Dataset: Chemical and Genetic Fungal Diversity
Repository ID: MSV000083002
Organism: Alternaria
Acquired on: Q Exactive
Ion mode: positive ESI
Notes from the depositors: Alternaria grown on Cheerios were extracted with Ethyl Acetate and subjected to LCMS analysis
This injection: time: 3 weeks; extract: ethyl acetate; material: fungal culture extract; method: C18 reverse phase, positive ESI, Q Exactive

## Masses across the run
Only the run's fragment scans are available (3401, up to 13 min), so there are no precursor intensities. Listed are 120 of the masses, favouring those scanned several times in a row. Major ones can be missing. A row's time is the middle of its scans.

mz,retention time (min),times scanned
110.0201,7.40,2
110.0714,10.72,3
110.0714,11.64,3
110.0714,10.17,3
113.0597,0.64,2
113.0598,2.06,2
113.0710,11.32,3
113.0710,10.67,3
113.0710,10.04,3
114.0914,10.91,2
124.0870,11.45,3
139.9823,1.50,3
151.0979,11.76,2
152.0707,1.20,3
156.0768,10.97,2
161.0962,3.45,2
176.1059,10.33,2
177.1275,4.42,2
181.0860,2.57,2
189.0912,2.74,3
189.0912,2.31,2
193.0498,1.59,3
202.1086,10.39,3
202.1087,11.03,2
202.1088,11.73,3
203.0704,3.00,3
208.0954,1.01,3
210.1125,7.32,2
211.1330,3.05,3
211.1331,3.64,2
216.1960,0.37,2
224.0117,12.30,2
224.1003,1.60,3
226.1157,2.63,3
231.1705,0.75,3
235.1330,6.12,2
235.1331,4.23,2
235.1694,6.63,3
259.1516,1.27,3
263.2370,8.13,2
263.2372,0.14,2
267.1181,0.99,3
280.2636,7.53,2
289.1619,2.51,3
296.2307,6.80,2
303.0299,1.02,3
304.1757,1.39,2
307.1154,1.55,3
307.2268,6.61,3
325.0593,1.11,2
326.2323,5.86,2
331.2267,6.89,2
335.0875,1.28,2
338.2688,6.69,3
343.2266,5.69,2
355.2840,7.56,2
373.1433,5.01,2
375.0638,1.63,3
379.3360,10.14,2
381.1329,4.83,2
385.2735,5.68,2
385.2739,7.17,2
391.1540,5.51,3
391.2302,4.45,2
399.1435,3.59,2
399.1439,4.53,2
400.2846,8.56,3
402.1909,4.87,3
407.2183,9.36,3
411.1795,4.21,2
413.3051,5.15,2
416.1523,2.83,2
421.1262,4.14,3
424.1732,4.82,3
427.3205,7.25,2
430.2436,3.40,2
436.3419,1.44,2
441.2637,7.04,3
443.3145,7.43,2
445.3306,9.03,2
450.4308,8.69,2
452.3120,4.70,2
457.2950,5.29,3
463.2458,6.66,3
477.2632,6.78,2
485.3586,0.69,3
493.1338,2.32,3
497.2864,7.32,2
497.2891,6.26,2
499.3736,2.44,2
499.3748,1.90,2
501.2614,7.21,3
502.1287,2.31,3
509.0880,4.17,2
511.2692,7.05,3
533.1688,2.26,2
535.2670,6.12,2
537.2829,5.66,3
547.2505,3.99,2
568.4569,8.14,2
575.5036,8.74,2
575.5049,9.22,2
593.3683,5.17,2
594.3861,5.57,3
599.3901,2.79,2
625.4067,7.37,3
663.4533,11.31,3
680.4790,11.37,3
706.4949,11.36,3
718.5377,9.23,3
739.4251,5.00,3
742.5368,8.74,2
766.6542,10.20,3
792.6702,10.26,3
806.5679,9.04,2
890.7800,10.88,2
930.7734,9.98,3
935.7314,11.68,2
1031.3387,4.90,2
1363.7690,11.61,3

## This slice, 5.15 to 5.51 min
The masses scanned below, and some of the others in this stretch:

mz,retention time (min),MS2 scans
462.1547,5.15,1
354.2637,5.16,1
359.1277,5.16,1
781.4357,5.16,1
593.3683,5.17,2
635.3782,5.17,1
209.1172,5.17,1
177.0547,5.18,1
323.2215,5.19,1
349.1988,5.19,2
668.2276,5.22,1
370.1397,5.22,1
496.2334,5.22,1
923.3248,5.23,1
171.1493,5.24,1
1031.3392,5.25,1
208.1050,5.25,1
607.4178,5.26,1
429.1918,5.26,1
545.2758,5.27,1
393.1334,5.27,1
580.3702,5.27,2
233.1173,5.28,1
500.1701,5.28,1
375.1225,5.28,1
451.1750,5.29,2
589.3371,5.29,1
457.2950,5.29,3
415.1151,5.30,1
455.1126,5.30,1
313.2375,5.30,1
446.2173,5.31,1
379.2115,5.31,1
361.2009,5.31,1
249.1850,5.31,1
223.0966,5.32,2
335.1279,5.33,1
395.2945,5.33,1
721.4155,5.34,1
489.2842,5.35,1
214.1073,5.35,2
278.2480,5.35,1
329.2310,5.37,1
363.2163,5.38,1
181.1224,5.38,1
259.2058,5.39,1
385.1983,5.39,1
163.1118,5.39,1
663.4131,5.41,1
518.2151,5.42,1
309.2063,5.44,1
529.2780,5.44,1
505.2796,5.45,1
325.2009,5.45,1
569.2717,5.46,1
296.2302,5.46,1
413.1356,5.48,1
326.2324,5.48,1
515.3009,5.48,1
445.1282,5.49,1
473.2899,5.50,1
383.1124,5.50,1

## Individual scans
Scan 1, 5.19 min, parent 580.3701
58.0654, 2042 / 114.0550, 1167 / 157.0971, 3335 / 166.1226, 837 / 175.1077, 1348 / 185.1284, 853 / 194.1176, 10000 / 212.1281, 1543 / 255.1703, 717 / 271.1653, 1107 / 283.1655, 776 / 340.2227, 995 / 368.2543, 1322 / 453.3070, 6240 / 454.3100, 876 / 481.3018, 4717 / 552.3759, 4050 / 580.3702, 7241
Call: Level 2: 3-L-Valinedestruxin B | C29H49N5O7 | [M+H]+ | CCC(C)C1NC(=O)C2CCCN2C(=O)C(CC(C)C)OC(=O)CCNC(=O)C(C)N(C)C(=O)C(C(C)C)NC1=O Stereochemistry is not determined.
Assigned peaks:
58.0654 C3H8N+
114.0550 C5H8NO2+
157.0971 C7H13N2O2+
175.1077 C7H15N2O3+
185.1284 C9H17N2O2+
194.1176 C11H16NO2+
212.1281 C11H18NO3+
255.1703 C13H23N2O3+
271.1653 C13H23N2O4+
283.1655 C14H23N2O4+
340.2227 C17H30N3O4+
368.2543 C19H34N3O4+
453.3070 C23H41N4O5+
481.3018 C24H41N4O6+ (C5H9NO lost)
552.3759 C28H50N5O6+ (CO lost)
580.3702 C29H50N5O7+ (precursor)

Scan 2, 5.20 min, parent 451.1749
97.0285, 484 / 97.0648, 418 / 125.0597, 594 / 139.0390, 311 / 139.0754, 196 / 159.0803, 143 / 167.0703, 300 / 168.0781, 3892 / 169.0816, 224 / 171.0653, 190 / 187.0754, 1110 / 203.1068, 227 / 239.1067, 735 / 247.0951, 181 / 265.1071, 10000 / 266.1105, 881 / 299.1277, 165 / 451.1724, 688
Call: Ion formula probably C26H27O7+. This ion alone may not settle the call.
Assigned peaks:
97.0285 C5H5O2+
97.0648 C6H9O+
125.0597 C7H9O2+
168.0781 C9H12O3+•
187.0754 C12H11O2+
239.1067 C16H15O2+
265.1071 C14H17O5+
451.1724 C26H27O7+ (precursor)

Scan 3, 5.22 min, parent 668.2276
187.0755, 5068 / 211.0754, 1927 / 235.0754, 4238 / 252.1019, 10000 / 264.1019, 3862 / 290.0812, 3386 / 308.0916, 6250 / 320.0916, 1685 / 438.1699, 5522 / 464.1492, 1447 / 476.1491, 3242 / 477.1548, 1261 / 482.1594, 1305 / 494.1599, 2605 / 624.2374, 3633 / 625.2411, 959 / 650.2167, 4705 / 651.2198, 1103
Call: Losses from the precursor: H2O to 650.2167, CO2 to 624.2374. Ranked ion formulas (unconfirmed): C41H34NO8+, score 0.70. Top candidate: [M+H]+ of C41H33NO8. Assuming C41H34NO8+: fragment formulas: 650.2167 C41H32NO7+, 624.2374 C40H34NO6+, 494.1599 C30H24NO6+, 482.1594 C29H24NO6+, 476.1491 C30H22NO5+, 464.1492 C29H22NO5+, 438.1699 C28H24NO4+, 320.0916 C19H14NO4+, 308.0916 C18H14NO4+, 290.0812 C18H12NO3+, 264.1019 C17H14NO2+, 252.1019 C16H14NO2+, 235.0754 C16H11O2+, 211.0754 C14H11O2+, 187.0755 C12H11O2+. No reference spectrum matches.

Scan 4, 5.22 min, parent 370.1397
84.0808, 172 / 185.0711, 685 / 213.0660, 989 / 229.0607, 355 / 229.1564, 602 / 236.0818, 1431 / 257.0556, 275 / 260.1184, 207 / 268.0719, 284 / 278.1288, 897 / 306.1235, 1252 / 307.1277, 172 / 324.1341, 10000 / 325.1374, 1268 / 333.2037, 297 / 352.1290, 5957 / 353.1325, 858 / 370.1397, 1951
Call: Ion C19H20N3O5+, likely [M+H]+ of C19H19N3O5; structure open.
Assigned peaks:
185.0711 C11H9N2O+
213.0660 C12H9N2O2+
236.0818 C14H10N3O+
278.1288 C17H16N3O+ (C2H4O4 lost)
306.1235 C18H16N3O2+ (CH2O2 + H2O lost)
324.1341 C18H18N3O3+ (CH2O2 lost)
352.1290 C19H18N3O4+ (H2O lost)
370.1397 C19H20N3O5+ (precursor)

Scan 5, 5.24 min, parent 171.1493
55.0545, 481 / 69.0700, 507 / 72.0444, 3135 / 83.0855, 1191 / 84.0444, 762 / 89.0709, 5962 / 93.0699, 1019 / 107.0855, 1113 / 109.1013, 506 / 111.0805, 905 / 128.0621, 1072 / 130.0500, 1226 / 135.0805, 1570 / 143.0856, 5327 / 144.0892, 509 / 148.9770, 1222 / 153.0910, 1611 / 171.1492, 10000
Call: Ion C9H19N2O+, likely [M+H]+ of C9H18N2O; structure open.
Ranked candidates for C9H18N2O [M+H]+:
0.15 3-Cyclohexyl-1,1-dimethylurea, CN(C)C(=O)NC1CCCCC1
0.85 none of these
Assigned peaks:
55.0545 C4H7+
69.0700 C5H9+
72.0444 C3H6NO+ (C6H13N lost)
83.0855 C6H11+ (C3H8N2O lost)
84.0444 C4H6NO+ (C5H13N lost)
89.0709 C3H9N2O+ (C6H10 lost)
93.0699 C7H9+
107.0855 C8H11+
109.1013 C8H13+ (CH6N2O lost)
111.0805 C7H11O+ (C2H8N2 lost)
171.1492 C9H19N2O+ (precursor)

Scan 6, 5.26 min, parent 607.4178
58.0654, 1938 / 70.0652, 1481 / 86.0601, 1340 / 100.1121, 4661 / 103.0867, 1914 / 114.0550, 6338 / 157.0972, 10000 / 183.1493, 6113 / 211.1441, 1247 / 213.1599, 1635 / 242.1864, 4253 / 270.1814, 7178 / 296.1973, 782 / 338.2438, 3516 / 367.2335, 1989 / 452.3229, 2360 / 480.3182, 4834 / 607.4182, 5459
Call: Ion C31H55N6O6+, likely [M+H]+ of C31H54N6O6; structure open.
Assigned peaks:
58.0654 C3H8N+
70.0652 C4H8N+
86.0601 C4H8NO+
100.1121 C6H14N+
103.0867 C4H11N2O+
114.0550 C5H8NO2+
157.0972 C7H13N2O2+
183.1493 C10H19N2O+
211.1441 C11H19N2O2+
213.1599 C11H21N2O2+
242.1864 C12H24N3O2+
270.1814 C13H24N3O3+
296.1973 C15H26N3O3+
338.2438 C18H32N3O3+
367.2335 C18H31N4O4+
452.3229 C23H42N5O4+
480.3182 C24H42N5O5+
607.4182 C31H55N6O6+ (precursor)

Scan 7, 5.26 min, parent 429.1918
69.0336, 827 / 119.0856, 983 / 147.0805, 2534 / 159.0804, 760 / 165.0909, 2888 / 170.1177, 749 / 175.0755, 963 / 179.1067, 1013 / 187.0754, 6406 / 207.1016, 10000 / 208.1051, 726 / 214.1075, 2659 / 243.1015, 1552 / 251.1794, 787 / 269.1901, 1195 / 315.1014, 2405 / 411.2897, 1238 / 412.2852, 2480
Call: Ion formula probably C24H29O7+. This scan alone may not settle the call.
Assigned peaks:
69.0336 C4H5O+
119.0856 C9H11+
147.0805 C10H11O+
159.0804 C11H11O+
165.0909 C10H13O2+
175.0755 C11H11O2+
179.1067 C11H15O2+
187.0754 C12H11O2+
207.1016 C12H15O3+
243.1015 C15H15O3+
251.1794 C19H23+
269.1901 C19H25O+
315.1014 C21H15O3+

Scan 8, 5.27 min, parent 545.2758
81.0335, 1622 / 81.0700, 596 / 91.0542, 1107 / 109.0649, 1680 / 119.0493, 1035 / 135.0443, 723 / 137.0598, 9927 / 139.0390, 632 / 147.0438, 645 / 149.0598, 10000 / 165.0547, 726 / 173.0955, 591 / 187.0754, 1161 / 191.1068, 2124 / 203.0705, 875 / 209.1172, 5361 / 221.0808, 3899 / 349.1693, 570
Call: Low-mass fragments fit 139.0390 C7H7O3+, 137.0598 C8H9O2+, 109.0649 C7H9O+, 91.0542 C7H7+, 81.0700 C6H9+, 81.0335 C5H5O+. Ranked ion formulas (unconfirmed): C30H41O9+, score 0.29; C31H37N4O5+, score 0.09. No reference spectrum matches.

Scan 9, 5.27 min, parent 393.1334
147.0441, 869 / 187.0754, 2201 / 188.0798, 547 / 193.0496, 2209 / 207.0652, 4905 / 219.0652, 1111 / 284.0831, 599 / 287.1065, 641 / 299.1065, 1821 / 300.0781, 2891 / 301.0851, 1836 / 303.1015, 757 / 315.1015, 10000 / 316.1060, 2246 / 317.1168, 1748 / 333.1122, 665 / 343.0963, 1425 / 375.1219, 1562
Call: Ion formula C23H21O6+; adduct and structure open.
Assigned peaks:
147.0441 C9H7O2+
187.0754 C12H11O2+
193.0496 C10H9O4+
207.0652 C11H11O4+
219.0652 C12H11O4+
287.1065 C20H15O2+
299.1065 C21H15O2+ (C2H6O4 lost)
300.0781 C20H12O3+•
301.0851 C20H13O3+ (C3H8O3 lost)
303.1015 C20H15O3+ (C3H6O3 lost)
315.1015 C21H15O3+ (C2H6O3 lost)
317.1168 C21H17O3+ (C2H4O3 lost)
333.1122 C21H17O4+ (C2H4O2 lost)
343.0963 C22H15O4+
375.1219 C23H19O5+ (H2O lost)

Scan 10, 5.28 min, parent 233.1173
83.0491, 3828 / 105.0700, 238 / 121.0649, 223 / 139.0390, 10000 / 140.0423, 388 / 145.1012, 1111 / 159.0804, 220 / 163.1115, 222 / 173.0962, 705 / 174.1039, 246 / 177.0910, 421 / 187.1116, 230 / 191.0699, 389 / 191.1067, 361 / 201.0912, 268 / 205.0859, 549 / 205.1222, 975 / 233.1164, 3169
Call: Ion formula C14H17O3+; adduct and structure open.
Assigned peaks:
83.0491 C5H7O+
139.0390 C7H7O3+ (C7H10 lost)
145.1012 C11H13+ (C3H4O3 lost)
173.0962 C12H13O+ (C2H4O2 lost)
177.0910 C11H13O2+ (C3H4O lost)
205.0859 C12H13O3+ (C2H4 lost)
205.1222 C13H17O2+ (CO lost)
233.1164 C14H17O3+ (precursor)

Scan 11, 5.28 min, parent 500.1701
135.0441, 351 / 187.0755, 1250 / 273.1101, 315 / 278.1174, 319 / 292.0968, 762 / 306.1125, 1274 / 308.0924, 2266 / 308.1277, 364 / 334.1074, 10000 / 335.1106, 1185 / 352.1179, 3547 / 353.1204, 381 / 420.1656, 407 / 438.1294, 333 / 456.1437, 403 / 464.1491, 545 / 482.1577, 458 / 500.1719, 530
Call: Ion formula probably C29H26NO7+.
Assigned peaks:
187.0755 C12H11O2+
292.0968 C18H14NO3+
306.1125 C19H16NO3+
308.0924 C18H14NO4+
334.1074 C20H16NO4+
352.1179 C20H18NO5+
456.1437 C27H22NO6+ (C2H4O lost)
464.1491 C29H22NO5+ (2 H2O lost)
500.1719 C29H26NO7+ (precursor)

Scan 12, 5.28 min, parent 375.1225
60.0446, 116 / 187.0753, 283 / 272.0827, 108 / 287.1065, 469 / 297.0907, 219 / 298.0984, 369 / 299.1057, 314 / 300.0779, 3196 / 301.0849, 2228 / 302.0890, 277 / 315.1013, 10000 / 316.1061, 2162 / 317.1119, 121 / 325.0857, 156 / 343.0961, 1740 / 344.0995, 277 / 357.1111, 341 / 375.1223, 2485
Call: Ion formula C23H19O5+; adduct and structure open.
Assigned peaks:
287.1065 C20H15O2+ (C3H4O3 lost)
300.0779 C20H12O3+•
315.1013 C21H15O3+ (C2H4O2 lost)
343.0961 C22H15O4+ (CH4O lost)
375.1223 C23H19O5+ (precursor)

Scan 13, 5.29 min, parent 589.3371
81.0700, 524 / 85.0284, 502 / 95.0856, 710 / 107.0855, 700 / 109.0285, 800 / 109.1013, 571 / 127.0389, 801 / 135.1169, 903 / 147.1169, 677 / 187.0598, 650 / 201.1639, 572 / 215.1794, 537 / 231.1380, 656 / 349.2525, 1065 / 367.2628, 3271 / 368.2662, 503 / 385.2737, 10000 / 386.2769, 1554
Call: Ion C33H49O9+, likely [M+H]+ of C33H48O9; structure open.
Assigned peaks:
81.0700 C6H9+
85.0284 C4H5O2+
95.0856 C7H11+
107.0855 C8H11+
109.0285 C6H5O2+
109.1013 C8H13+
127.0389 C6H7O3+
135.1169 C10H15+
147.1169 C11H15+
187.0598 C8H11O5+
201.1639 C15H21+
215.1794 C16H23+
231.1380 C15H19O2+
349.2525 C25H33O+
367.2628 C25H35O2+
385.2737 C25H37O3+

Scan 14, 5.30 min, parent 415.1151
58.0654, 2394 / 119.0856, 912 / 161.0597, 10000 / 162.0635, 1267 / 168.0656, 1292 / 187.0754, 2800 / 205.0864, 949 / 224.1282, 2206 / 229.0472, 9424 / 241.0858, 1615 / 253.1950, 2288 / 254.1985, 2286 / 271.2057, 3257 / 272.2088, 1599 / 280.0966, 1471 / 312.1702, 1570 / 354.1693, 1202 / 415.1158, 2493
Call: Ion C23H20NaO6+, likely [M+Na]+ of C23H20O6; structure open. This ion alone may not settle the call.
Assigned peaks:
119.0856 C9H11+
161.0597 C10H9O2+
187.0754 C12H11O2+
205.0864 C12H13O3+
229.0472 C11H10NaO4+
241.0858 C15H13O3+
415.1158 C23H20NaO6+ (precursor)

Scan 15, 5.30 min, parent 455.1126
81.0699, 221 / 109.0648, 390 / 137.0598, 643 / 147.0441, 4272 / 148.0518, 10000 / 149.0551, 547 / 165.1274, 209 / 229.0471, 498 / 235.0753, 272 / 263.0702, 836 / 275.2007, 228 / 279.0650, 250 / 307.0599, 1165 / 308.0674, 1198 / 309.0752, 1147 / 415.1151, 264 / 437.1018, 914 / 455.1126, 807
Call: Ion formula probably C27H19O7+.
Assigned peaks:
137.0598 C8H9O2+
147.0441 C9H7O2+
148.0518 C9H8O2+•
263.0702 C17H11O3+
307.0599 C18H11O5+
308.0674 C18H12O5+•
309.0752 C18H13O5+
437.1018 C27H17O6+ (H2O lost)
455.1126 C27H19O7+ (precursor)

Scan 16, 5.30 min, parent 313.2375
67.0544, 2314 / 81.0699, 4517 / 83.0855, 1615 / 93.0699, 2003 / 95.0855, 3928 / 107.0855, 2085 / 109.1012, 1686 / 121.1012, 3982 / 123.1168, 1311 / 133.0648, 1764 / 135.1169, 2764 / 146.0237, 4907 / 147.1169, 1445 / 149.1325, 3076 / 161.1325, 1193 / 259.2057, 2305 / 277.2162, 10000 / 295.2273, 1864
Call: Ion formula C18H33O4+; adduct and structure open.
Assigned peaks:
67.0544 C5H7+
81.0699 C6H9+
83.0855 C6H11+
93.0699 C7H9+
95.0855 C7H11+
107.0855 C8H11+
109.1012 C8H13+
121.1012 C9H13+
123.1168 C9H15+
133.0648 C9H9O+
135.1169 C10H15+
147.1169 C11H15+
149.1325 C11H17+
161.1325 C12H17+
259.2057 C18H27O+ (3 H2O lost)
277.2162 C18H29O2+ (2 H2O lost)
295.2273 C18H31O3+ (H2O lost)

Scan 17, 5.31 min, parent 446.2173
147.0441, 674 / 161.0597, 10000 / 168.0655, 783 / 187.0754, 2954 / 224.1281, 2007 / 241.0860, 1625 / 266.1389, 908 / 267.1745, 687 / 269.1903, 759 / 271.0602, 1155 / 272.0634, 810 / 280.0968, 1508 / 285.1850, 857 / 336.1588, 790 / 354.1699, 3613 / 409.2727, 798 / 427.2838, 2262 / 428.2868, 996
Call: Ion C24H32NO7+, likely [M+H]+ of C24H31NO7; structure open.
Assigned peaks:
147.0441 C9H7O2+
161.0597 C10H9O2+
168.0655 C8H10NO3+
187.0754 C12H11O2+
224.1281 C12H18NO3+
241.0860 C15H13O3+
266.1389 C14H20NO4+
267.1745 C19H23O+
269.1903 C19H25O+
271.0602 C15H11O5+
285.1850 C19H25O2+
336.1588 C21H22NO3+
354.1699 C21H24NO4+ (C3H8O3 lost)

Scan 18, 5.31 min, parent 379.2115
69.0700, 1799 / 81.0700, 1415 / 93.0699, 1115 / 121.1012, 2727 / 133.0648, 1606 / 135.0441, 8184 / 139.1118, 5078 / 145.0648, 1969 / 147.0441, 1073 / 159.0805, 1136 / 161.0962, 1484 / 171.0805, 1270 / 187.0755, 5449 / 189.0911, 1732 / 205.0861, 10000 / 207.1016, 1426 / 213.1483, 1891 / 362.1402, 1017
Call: Ion formula C21H31O6+; adduct and structure open. This scan alone may not settle the call.
Assigned peaks:
69.0700 C5H9+
81.0700 C6H9+
93.0699 C7H9+
121.1012 C9H13+
133.0648 C9H9O+
135.0441 C8H7O2+
139.1118 C9H15O+
145.0648 C10H9O+
147.0441 C9H7O2+
159.0805 C11H11O+
161.0962 C11H13O+
171.0805 C12H11O+
187.0755 C12H11O2+
189.0911 C12H13O2+
205.0861 C12H13O3+
207.1016 C12H15O3+
213.1483 C12H21O3+

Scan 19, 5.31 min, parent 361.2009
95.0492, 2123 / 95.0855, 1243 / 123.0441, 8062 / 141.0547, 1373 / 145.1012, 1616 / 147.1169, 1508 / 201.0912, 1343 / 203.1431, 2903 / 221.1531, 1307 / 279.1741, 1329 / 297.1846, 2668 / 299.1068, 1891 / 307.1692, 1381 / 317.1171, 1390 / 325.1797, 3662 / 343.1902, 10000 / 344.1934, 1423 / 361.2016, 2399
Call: Ion formula C21H29O5+; adduct and structure open. Likely class: Prenol lipids.
Assigned peaks:
95.0492 C6H7O+
95.0855 C7H11+
123.0441 C7H7O2+
141.0547 C7H9O3+
145.1012 C11H13+
147.1169 C11H15+
201.0912 C13H13O2+
203.1431 C14H19O+
221.1531 C14H21O2+
279.1741 C20H23O+
297.1846 C20H25O2+ (CH2O2 + H2O lost)
307.1692 C21H23O2+ (3 H2O lost)
325.1797 C21H25O3+ (2 H2O lost)
343.1902 C21H27O4+ (H2O lost)
361.2016 C21H29O5+ (precursor)

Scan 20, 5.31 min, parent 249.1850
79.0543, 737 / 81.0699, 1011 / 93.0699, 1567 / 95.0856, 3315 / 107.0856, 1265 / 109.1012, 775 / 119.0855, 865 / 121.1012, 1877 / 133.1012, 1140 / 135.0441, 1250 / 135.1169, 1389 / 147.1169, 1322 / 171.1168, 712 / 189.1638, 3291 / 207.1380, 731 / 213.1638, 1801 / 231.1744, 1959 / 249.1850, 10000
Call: Ion formula C16H25O2+; adduct and structure open.
Assigned peaks:
79.0543 C6H7+
81.0699 C6H9+
93.0699 C7H9+
95.0856 C7H11+
107.0856 C8H11+
109.1012 C8H13+
119.0855 C9H11+
121.1012 C9H13+
133.1012 C10H13+
135.0441 C8H7O2+
135.1169 C10H15+
147.1169 C11H15+
171.1168 C13H15+
189.1638 C14H21+ (C2H4O2 lost)
207.1380 C13H19O2+ (C3H6 lost)
213.1638 C16H21+ (2 H2O lost)
231.1744 C16H23O+ (H2O lost)
249.1850 C16H25O2+ (precursor)

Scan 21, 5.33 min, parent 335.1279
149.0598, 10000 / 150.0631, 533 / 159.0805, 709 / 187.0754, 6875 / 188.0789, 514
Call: Ion formula C21H19O4+; adduct and structure open.
Assigned peaks:
149.0598 C9H9O2+
159.0805 C11H11O+
187.0754 C12H11O2+

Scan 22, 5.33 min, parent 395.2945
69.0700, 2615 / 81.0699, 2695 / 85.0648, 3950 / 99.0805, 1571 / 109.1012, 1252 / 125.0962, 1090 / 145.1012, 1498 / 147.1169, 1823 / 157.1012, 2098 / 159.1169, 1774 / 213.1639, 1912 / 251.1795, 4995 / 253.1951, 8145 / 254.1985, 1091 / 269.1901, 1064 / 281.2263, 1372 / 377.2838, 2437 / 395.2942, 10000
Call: Ion formula C27H39O2+; adduct and structure open.
Assigned peaks:
69.0700 C5H9+
81.0699 C6H9+
85.0648 C5H9O+
99.0805 C6H11O+
109.1012 C8H13+
125.0962 C8H13O+
145.1012 C11H13+
147.1169 C11H15+
157.1012 C12H13+
159.1169 C12H15+
213.1639 C16H21+
251.1795 C19H23+
253.1951 C19H25+
269.1901 C19H25O+
281.2263 C21H29+
377.2838 C27H37O+ (H2O lost)
395.2942 C27H39O2+ (precursor)

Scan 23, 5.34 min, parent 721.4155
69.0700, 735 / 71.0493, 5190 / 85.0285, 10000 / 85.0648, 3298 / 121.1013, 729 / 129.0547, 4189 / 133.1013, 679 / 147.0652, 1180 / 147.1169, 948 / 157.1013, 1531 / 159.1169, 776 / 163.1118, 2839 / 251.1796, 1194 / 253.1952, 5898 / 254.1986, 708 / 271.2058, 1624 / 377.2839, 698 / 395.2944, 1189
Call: Ion formula probably C39H61O12+.
Assigned peaks:
69.0700 C5H9+
71.0493 C4H7O+
85.0285 C4H5O2+
85.0648 C5H9O+
121.1013 C9H13+
129.0547 C6H9O3+
133.1013 C10H13+
147.0652 C6H11O4+
147.1169 C11H15+
157.1013 C12H13+
159.1169 C12H15+
163.1118 C11H15O+
251.1796 C19H23+
253.1952 C19H25+
271.2058 C19H27O+
377.2839 C27H37O+
395.2944 C27H39O2+

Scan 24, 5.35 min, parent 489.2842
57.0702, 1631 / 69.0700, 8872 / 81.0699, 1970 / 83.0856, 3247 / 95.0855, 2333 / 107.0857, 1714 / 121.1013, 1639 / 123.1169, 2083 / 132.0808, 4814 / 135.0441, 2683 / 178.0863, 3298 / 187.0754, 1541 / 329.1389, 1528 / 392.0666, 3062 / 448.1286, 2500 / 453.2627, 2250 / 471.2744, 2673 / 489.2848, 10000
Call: Ion formula probably C28H41O7+.
Assigned peaks:
57.0702 C4H9+
69.0700 C5H9+
81.0699 C6H9+
83.0856 C6H11+
95.0855 C7H11+
107.0857 C8H11+
121.1013 C9H13+
123.1169 C9H15+
135.0441 C8H7O2+
187.0754 C12H11O2+
329.1389 C19H21O5+
453.2627 C28H37O5+ (2 H2O lost)
471.2744 C28H39O6+ (H2O lost)
489.2848 C28H41O7+ (precursor)

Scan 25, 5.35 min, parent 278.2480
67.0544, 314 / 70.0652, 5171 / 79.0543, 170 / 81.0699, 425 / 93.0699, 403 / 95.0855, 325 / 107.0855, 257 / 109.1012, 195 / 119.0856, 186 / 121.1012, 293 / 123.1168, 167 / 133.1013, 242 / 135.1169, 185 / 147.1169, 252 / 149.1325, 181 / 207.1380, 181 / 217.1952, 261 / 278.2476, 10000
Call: Ion formula C18H32NO+; adduct and structure open.
Assigned peaks:
67.0544 C5H7+
70.0652 C4H8N+
81.0699 C6H9+
93.0699 C7H9+
95.0855 C7H11+
107.0855 C8H11+
121.1012 C9H13+
133.1013 C10H13+
147.1169 C11H15+
217.1952 C16H25+ (C2H7NO lost)
278.2476 C18H32NO+ (precursor)

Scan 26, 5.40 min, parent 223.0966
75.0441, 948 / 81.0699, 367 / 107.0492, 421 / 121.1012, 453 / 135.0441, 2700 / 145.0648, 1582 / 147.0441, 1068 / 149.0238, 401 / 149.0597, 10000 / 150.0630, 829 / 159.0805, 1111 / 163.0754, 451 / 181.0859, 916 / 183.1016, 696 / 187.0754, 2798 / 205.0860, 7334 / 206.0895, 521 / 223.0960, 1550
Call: Ion formula C12H15O4+; adduct and structure open.
Assigned peaks:
75.0441 C3H7O2+
107.0492 C7H7O+
121.1012 C9H13+
135.0441 C8H7O2+ (C4H8O2 lost)
145.0648 C10H9O+ (C2H6O3 lost)
147.0441 C9H7O2+ (C3H8O2 lost)
149.0238 C8H5O3+ (C4H10O lost)
149.0597 C9H9O2+ (C3H6O2 lost)
159.0805 C11H11O+ (CH2O2 + H2O lost)
163.0754 C10H11O2+ (C2H4O2 lost)
181.0859 C10H13O3+ (C2H2O lost)
187.0754 C12H11O2+ (2 H2O lost)
205.0860 C12H13O3+ (H2O lost)
223.0960 C12H15O4+ (precursor)

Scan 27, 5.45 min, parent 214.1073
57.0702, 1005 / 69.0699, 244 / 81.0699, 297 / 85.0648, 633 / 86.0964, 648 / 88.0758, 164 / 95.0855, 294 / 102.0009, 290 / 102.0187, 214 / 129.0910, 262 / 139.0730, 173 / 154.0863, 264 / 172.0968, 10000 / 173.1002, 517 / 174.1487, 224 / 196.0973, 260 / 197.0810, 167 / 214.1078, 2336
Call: Ion formula C10H16NO4+; adduct and structure open.
Assigned peaks:
57.0702 C4H9+
85.0648 C5H9O+
86.0964 C5H12N+
172.0968 C8H14NO3+ (C2H2O lost)
214.1078 C10H16NO4+ (precursor)

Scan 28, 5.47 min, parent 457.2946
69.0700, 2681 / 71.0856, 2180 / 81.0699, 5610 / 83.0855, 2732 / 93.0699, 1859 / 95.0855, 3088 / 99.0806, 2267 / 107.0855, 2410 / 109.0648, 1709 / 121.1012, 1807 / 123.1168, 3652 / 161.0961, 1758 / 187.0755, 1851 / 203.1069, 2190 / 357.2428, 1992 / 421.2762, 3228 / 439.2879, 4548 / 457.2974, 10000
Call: Ion formula probably C28H41O5+.
Assigned peaks:
69.0700 C5H9+
71.0856 C5H11+
81.0699 C6H9+
83.0855 C6H11+
93.0699 C7H9+
95.0855 C7H11+
99.0806 C6H11O+
107.0855 C8H11+
109.0648 C7H9O+
121.1012 C9H13+
123.1168 C9H15+
161.0961 C11H13O+
187.0755 C12H11O2+
203.1069 C13H15O2+
357.2428 C23H33O3+
457.2974 C28H41O5+ (precursor)

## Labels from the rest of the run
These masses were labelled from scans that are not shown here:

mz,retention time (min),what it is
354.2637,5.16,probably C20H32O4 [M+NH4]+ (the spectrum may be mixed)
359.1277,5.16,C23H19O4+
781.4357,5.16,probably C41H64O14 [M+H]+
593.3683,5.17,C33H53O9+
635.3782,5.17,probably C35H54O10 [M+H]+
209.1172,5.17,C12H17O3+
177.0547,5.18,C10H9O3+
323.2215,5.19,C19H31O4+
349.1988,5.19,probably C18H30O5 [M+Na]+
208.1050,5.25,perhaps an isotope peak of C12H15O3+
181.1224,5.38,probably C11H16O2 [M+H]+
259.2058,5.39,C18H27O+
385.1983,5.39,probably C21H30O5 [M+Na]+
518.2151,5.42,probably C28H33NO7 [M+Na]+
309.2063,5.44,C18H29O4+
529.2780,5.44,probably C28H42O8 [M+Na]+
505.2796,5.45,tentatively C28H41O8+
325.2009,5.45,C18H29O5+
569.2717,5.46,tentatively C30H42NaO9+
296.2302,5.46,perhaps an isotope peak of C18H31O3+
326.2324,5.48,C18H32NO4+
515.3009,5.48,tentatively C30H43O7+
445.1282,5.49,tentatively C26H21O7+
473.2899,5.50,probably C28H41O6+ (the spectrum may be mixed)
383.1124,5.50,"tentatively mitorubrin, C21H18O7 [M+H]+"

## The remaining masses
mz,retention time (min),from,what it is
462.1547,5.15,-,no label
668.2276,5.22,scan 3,no label
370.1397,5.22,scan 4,probably C19H19N3O5 [M+H]+
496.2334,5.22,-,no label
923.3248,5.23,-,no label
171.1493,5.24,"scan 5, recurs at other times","probably C9H18N2O [M+H]+ (perhaps background, or a peak's tail)"
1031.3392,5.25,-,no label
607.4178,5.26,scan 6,probably C31H54N6O6 [M+H]+
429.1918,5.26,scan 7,tentatively C24H29O7+
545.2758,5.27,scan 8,no label
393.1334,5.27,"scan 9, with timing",probably [M+H]+ of the molecule that gives 415.1151 (C23H20O6)
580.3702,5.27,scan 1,"putatively 3-L-Valinedestruxin B or an isomer, C29H49N5O7 [M+H]+"
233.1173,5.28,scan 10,C14H17O3+
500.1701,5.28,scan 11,tentatively C29H26NO7+
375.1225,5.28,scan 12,C23H19O5+
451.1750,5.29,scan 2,tentatively C26H27O7+
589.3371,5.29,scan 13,probably C33H48O9 [M+H]+
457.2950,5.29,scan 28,tentatively C28H41O5+
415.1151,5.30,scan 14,probably C23H20O6 [M+Na]+
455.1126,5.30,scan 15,tentatively C27H19O7+
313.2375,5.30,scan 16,C18H33O4+
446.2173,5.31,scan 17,probably C24H31NO7 [M+H]+
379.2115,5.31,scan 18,probably C21H31O6+
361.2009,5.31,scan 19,C21H29O5+
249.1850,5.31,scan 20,C16H25O2+
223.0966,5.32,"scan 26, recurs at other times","C12H15O4+ (perhaps background, or a peak's tail)"
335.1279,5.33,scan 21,C21H19O4+
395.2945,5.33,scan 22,C27H39O2+
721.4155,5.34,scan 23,tentatively C39H61O12+
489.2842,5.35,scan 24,tentatively C28H41O7+
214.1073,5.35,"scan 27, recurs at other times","C10H16NO4+ (perhaps background, or a peak's tail)"
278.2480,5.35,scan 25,C18H32NO+
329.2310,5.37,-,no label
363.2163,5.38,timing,probably [M+H]+ of the molecule that gives 385.1983 (C21H30O5)
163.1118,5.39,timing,probably [M+H-H2O]+ of the molecule that gives 181.1224 (C11H16O2)
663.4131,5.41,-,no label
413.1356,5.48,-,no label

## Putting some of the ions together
- At 5.30 min, 2 masses probably come from one molecule, C23H20O6: 415.1151 [M+Na]+ and 393.1334 [M+H]+.
- At 5.38 min, 2 masses probably come from one molecule, C11H16O2: 181.1224 [M+H]+ and 163.1118 [M+H-H2O]+.
- At 5.39 min, 2 masses probably come from one molecule, C21H30O5: 385.1983 [M+Na]+ and 363.2163 [M+H]+.